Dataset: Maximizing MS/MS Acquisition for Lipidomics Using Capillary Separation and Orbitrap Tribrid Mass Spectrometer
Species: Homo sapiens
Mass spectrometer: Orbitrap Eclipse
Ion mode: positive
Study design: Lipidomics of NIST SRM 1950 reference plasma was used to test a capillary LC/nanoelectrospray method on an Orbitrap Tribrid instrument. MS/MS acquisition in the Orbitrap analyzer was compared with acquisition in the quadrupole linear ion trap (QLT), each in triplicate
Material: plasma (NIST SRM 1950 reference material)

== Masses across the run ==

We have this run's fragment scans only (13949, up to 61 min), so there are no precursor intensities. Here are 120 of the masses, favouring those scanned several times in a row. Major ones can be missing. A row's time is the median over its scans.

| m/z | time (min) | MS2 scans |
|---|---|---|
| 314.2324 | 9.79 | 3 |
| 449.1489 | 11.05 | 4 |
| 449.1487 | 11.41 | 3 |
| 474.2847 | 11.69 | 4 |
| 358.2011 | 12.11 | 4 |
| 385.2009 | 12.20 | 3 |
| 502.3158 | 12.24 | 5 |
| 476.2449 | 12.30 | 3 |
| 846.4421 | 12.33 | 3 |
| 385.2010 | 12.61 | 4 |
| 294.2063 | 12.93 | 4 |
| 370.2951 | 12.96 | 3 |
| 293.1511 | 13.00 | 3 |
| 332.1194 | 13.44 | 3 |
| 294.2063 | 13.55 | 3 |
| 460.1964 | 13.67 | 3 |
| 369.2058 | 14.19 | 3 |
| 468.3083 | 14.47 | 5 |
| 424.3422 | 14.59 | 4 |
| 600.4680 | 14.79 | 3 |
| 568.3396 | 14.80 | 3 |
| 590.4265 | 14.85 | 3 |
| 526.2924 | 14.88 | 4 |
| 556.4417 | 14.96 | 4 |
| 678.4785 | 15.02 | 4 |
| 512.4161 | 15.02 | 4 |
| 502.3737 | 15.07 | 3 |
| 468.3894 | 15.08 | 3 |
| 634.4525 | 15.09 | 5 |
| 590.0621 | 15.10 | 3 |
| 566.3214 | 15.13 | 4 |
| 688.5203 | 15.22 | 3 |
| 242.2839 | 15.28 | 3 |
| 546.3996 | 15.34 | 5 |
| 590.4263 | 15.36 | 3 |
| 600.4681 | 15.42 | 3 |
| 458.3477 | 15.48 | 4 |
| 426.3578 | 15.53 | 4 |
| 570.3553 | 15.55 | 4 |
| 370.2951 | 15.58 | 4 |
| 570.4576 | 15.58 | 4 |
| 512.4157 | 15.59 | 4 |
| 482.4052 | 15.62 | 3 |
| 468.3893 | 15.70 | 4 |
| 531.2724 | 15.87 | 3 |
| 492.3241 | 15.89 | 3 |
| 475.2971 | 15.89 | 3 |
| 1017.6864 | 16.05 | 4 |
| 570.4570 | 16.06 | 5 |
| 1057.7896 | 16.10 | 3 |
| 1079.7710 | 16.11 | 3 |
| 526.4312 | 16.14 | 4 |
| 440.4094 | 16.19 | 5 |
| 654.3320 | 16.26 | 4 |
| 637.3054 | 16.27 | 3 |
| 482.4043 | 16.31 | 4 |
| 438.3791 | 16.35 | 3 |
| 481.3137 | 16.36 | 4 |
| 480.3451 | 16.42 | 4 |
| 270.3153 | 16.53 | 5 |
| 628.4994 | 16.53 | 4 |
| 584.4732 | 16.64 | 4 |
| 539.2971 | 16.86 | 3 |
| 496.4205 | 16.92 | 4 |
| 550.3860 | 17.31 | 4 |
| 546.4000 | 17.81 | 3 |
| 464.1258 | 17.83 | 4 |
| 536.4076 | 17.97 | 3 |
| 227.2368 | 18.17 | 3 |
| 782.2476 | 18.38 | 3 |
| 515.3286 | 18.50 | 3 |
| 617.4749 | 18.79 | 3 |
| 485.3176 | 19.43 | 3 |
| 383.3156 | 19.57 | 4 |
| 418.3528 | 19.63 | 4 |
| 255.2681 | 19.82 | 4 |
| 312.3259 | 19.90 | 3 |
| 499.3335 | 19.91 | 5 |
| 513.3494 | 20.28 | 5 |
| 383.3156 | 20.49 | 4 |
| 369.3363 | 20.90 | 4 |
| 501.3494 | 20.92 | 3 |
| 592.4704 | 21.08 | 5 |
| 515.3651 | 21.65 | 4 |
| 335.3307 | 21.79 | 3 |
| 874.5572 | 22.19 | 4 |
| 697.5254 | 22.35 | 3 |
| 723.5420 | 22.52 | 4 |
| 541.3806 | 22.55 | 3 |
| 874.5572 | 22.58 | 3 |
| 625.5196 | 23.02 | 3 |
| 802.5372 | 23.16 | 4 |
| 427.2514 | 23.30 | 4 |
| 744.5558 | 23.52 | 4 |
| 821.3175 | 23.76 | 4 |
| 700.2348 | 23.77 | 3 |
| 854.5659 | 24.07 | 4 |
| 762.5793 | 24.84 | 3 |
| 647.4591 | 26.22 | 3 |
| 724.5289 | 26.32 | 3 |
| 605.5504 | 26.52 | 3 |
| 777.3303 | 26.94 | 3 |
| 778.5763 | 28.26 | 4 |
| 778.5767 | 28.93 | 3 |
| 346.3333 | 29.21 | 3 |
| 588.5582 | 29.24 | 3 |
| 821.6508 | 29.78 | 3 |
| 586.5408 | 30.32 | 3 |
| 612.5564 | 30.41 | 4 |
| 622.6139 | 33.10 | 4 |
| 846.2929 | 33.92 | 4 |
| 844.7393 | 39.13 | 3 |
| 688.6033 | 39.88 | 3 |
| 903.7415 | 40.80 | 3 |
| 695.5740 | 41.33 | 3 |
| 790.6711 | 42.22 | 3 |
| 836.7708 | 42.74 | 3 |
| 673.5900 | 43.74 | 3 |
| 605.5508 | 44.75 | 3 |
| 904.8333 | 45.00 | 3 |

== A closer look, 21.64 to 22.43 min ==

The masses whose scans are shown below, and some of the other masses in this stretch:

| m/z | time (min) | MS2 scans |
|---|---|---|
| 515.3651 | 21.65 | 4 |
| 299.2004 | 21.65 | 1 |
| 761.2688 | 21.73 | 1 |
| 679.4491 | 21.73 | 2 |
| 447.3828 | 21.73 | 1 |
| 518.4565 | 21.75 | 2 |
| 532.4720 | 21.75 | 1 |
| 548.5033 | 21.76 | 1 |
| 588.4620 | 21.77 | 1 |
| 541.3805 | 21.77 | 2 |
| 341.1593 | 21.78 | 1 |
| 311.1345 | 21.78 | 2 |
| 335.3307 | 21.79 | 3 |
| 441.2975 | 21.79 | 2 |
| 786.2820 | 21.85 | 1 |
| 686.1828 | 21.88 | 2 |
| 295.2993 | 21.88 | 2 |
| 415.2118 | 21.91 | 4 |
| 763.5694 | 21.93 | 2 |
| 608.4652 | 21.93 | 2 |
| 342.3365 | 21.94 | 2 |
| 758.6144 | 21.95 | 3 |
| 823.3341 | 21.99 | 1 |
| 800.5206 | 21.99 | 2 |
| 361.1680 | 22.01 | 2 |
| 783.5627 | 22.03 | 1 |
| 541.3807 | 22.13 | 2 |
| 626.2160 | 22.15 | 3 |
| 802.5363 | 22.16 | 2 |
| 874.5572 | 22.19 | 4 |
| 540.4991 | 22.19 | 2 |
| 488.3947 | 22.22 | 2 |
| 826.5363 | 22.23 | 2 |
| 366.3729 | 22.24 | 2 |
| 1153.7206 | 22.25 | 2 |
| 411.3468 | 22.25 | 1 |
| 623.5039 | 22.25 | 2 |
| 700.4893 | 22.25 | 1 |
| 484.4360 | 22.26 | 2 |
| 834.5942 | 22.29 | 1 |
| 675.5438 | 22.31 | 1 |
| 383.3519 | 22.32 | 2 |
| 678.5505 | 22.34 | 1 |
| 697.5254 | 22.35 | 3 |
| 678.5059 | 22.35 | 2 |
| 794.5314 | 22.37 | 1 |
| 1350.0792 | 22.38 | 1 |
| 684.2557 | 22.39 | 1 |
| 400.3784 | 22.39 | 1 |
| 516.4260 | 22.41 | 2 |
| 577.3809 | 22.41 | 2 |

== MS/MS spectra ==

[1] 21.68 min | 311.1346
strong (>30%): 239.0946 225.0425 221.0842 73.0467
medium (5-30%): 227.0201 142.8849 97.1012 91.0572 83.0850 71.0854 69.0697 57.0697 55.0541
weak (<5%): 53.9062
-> Reads as siloxane background ion. Estimated probability 0.95.

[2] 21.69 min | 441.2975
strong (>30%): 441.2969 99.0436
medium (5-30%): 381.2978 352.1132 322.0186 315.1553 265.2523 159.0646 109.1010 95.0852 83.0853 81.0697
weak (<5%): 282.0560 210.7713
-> Ranked ion formulas (unconfirmed): C21H46O7P+ 0.61; C26H42NaO4+ 0.13. Top candidate: [M+H]+ of C21H45O7P. If C21H46O7P+: fragments: 315.1553 C12H28O7P+, 265.2523 C18H33O+, 159.0646 C7H11O4+, 109.1010 C8H13+, 99.0436 C5H7O2+, 95.0852 C7H11+, 83.0853 C6H11+, 81.0697 C6H9+.

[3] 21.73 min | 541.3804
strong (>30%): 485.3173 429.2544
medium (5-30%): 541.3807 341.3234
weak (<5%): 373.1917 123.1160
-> Tentative composition C34H54O3P+. Estimated probability 0.52.
Peak formulas, by exact mass:
  m/z 541.3807 precursor
  m/z 485.3173 C30H46O3P+ (loss of C4H8)
  m/z 429.2544 C26H38O3P+
  m/z 373.1917 C22H30O3P+
  m/z 123.1160 C9H15+

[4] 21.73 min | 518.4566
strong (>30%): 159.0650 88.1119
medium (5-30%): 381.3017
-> By mass alone: 159.0650 C7H11O4+, 88.1119 C5H14N+.

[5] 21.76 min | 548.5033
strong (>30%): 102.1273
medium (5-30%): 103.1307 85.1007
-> Ranked ion formulas (unconfirmed): C35H66NO3+ 0.64. Top candidate: [M+H]+ of C35H65NO3. If C35H66NO3+: fragment formulas: 102.1273 C6H16N+, 85.1007 C6H13+.

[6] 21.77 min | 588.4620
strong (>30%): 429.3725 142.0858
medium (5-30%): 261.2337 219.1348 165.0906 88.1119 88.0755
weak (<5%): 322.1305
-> By mass alone: 165.0906 C10H13O2+, 142.0858 C7H12NO2+, 88.1119 C5H14N+, 88.0755 C4H10NO+.

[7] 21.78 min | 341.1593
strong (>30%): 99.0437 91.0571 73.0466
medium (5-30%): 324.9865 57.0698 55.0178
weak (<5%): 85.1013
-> By mass alone: 99.0437 C5H7O2+, 57.0698 C4H9+, 55.0178 C3H3O+.

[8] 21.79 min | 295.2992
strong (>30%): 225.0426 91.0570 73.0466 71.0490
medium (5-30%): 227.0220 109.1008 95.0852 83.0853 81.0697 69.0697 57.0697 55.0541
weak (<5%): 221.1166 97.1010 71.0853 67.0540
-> C20H39O+; most likely C20H38O as [M+H]+. No structure assigned. Much of the strong signal is not assigned to this ion.

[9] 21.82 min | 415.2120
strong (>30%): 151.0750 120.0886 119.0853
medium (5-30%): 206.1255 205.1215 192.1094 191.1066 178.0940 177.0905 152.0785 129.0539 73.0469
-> Tentative composition C24H31O6+. Estimated probability 0.55.
Peak formulas, by exact mass:
  m/z 205.1215 C13H17O2+
  m/z 191.1066 C12H15O2+
  m/z 177.0905 C11H13O2+
  m/z 151.0750 C9H11O2+
  m/z 129.0539 C6H9O3+
  m/z 119.0853 C9H11+

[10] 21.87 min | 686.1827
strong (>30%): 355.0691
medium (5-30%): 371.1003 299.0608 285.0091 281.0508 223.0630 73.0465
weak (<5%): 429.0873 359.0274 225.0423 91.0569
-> Reads as siloxane background ion. Estimated probability 0.95.

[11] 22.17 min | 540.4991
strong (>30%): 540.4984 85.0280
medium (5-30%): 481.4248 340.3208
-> Lipid: CAR 26:0 (C33H65NO4, [M+H]+).
Peak formulas, by exact mass:
  m/z 540.4984 precursor
  m/z 481.4248 C30H57O4+ (loss of C3H9N)
  m/z 340.3208 C21H42NO2+
  m/z 85.0280 C4H5O2+

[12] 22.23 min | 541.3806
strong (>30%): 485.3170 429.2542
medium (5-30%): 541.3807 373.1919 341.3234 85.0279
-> Tentative composition C34H54O3P+. Estimated probability 0.52.
Peak formulas, by exact mass:
  m/z 541.3807 precursor
  m/z 485.3170 C30H46O3P+ (loss of C4H8)
  m/z 429.2542 C26H38O3P+
  m/z 373.1919 C22H30O3P+

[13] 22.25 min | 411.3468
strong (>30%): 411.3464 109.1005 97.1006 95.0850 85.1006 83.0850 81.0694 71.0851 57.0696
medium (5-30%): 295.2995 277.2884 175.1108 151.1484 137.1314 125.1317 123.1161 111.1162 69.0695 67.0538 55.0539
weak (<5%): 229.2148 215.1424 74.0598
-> Composition C25H47O4+; not identified further. Estimated probability 1.00. Likely class: Glycerolipids.
Peak formulas, by exact mass:
  m/z 411.3464 precursor
  m/z 295.2995 C20H39O+
  m/z 277.2884 C20H37+
  m/z 229.2148 C14H29O2+
  m/z 215.1424 C15H19O+
  m/z 175.1108 C12H15O+
  m/z 151.1484 C11H19+
  m/z 137.1314 C10H17+
  m/z 125.1317 C9H17+
  m/z 123.1161 C9H15+
  m/z 111.1162 C8H15+
  m/z 109.1005 C8H13+
  m/z 97.1006 C7H13+
  m/z 95.0850 C7H11+
  m/z 85.1006 C6H13+
  m/z 83.0850 C6H11+
  m/z 81.0694 C6H9+
  m/z 71.0851 C5H11+
  m/z 69.0695 C5H9+
  m/z 67.0538 C5H7+
  m/z 57.0696 C4H9+
  m/z 55.0539 C4H7+

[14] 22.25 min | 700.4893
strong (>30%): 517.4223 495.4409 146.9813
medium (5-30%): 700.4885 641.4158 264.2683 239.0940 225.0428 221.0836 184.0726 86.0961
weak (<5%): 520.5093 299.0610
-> [M+Na]+ of C36H72NO8P. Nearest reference: PC 28:0; the fit is partial. Belongs to phosphatidylcholine.
Peak formulas, by exact mass:
  m/z 700.4885 precursor
  m/z 495.4409 C31H59O4+
  m/z 146.9813 C2H5NaO4P+
  m/z 86.0961 C5H12N+

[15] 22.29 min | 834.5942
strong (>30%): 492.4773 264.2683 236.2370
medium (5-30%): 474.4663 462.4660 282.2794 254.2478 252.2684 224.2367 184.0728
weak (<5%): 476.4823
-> C44H84NO13+; most likely C44H83NO13 as [M+H]+. No structure assigned. Estimated probability 0.97. Likely class: Sphingolipids.
Peak formulas, by exact mass:
  m/z 492.4773 C32H62NO2+
  m/z 476.4823 C32H62NO+
  m/z 474.4663 C32H60NO+
  m/z 462.4660 C31H60NO+
  m/z 282.2794 C18H36NO+
  m/z 264.2683 C18H34N+
  m/z 254.2478 C16H32NO+
  m/z 252.2684 C17H34N+
  m/z 236.2370 C16H30N+
  m/z 224.2367 C15H30N+

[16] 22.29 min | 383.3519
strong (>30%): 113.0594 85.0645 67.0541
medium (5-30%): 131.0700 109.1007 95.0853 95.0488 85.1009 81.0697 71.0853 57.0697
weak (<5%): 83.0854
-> Composition C24H47O3+; not identified further. Estimated probability 1.00. Likely class: Fatty Acyls.
Peak formulas, by exact mass:
  m/z 131.0700 C6H11O3+
  m/z 113.0594 C6H9O2+
  m/z 109.1007 C8H13+
  m/z 95.0853 C7H11+
  m/z 95.0488 C6H7O+
  m/z 85.1009 C6H13+
  m/z 85.0645 C5H9O+
  m/z 83.0854 C6H11+
  m/z 81.0697 C6H9+
  m/z 71.0853 C5H11+
  m/z 67.0541 C5H7+
  m/z 57.0697 C4H9+

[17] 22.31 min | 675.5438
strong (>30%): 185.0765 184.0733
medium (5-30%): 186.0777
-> Level 3: SM 32:1;O2 | C37H75N2O6P | [M+H]+. Only the total of carbons and double bonds is known.
Peak formulas, by exact mass:
  m/z 184.0733 C5H15NO4P+

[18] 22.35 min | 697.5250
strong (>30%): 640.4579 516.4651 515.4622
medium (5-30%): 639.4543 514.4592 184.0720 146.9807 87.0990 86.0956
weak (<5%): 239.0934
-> Appears at about the same time as scan 17, and the two masses fit one molecule, C37H75N2O6P, as [M+H]+ there and [M+Na]+ here. Lipid SM 32:1;O2 (C37H75N2O6P, [M+Na]+); chains and positions are not fixed. Estimated probability 0.92.
Peak formulas, by exact mass:
  m/z 86.0956 C5H12N+

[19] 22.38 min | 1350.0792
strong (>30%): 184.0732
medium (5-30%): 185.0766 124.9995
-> Appears at about the same time as scan 17, and together they fit one molecule, C37H75N2O6P, as [M+H]+ there and [2M+H]+ here. Lipid SM 32:1;O2 (C37H75N2O6P, [2M+H]+); chains and positions are not fixed. Another ion of the same compound would help confirm this. Estimated probability 0.92.
Peak formulas, by exact mass:
  m/z 184.0732 C5H15NO4P+
  m/z 124.9995 C2H6O4P+

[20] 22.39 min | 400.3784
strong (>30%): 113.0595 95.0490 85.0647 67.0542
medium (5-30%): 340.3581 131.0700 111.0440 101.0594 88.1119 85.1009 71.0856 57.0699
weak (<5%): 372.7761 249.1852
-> Tentative composition C24H50NO3+. Estimated probability 0.76.
Peak formulas, by exact mass:
  m/z 131.0700 C6H11O3+
  m/z 113.0595 C6H9O2+
  m/z 111.0440 C6H7O2+
  m/z 101.0594 C5H9O2+
  m/z 95.0490 C6H7O+
  m/z 88.1119 C5H14N+
  m/z 85.1009 C6H13+
  m/z 85.0647 C5H9O+
  m/z 71.0856 C5H11+
  m/z 67.0542 C5H7+
  m/z 57.0699 C4H9+

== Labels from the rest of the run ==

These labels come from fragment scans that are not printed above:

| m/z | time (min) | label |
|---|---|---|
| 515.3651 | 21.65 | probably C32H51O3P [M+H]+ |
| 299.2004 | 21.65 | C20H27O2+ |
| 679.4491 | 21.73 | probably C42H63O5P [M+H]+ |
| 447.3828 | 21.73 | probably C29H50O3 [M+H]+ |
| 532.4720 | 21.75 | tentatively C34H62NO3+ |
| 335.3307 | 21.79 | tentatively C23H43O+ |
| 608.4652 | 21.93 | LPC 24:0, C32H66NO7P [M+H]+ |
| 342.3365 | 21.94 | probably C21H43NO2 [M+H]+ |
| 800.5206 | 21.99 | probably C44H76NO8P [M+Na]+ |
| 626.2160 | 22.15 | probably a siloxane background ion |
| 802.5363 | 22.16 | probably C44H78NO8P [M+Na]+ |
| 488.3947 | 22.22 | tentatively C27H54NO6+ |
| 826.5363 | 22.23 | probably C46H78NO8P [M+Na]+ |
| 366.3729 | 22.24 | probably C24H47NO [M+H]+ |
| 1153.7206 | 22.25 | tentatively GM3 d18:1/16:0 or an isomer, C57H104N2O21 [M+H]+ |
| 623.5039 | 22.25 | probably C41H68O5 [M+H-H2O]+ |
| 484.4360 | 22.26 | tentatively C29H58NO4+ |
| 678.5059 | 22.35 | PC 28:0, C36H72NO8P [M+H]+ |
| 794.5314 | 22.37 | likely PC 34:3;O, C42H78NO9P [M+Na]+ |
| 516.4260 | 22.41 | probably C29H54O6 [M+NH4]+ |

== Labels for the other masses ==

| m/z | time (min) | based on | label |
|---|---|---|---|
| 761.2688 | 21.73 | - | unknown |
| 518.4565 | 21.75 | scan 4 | unknown |
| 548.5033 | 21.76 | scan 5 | unknown |
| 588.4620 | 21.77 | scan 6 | unknown |
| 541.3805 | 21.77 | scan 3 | tentatively C34H54O3P+ |
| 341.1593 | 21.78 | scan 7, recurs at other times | unknown (perhaps background, or a peak's tail) |
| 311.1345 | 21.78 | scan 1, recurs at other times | probably a siloxane background ion (perhaps background, or a peak's tail) |
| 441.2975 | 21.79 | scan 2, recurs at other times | unknown (perhaps background, or a peak's tail) |
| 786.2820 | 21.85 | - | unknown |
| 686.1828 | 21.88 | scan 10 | probably a siloxane background ion |
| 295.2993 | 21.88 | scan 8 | probably C20H38O [M+H]+ (the spectrum may be mixed) |
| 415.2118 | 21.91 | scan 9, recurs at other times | tentatively C24H31O6+ (perhaps background, or a peak's tail) |
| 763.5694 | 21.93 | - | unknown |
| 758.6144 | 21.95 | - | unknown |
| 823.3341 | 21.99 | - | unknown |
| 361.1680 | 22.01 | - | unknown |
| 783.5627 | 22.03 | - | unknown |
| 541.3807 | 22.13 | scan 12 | tentatively C34H54O3P+ |
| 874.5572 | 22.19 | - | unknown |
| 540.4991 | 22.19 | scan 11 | CAR 26:0, C33H65NO4 [M+H]+ |
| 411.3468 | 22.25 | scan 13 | C25H47O4+ |
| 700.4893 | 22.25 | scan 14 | tentatively PC 28:0 or an isomer, C36H72NO8P [M+Na]+ |
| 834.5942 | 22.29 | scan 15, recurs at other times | probably C44H83NO13 [M+H]+ (perhaps background, or a peak's tail) |
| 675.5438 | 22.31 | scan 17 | SM 32:1;O2, C37H75N2O6P [M+H]+ |
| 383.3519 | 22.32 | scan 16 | C24H47O3+ |
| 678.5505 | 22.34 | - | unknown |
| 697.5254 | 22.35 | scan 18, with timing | probably [M+Na]+ of the molecule that gives 675.5438 (SM 32:1;O2) |
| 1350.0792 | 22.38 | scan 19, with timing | probably [2M+H]+ of the molecule that gives 675.5438 (SM 32:1;O2) |
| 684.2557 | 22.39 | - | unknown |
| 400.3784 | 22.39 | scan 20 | tentatively C24H50NO3+ |
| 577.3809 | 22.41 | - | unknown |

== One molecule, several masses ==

- At 22.31 min, 3 masses probably come from one molecule, SM 32:1;O2 (C37H75N2O6P): 675.5438 [M+H]+, 697.5254 [M+Na]+ and 1350.0792 [2M+H]+.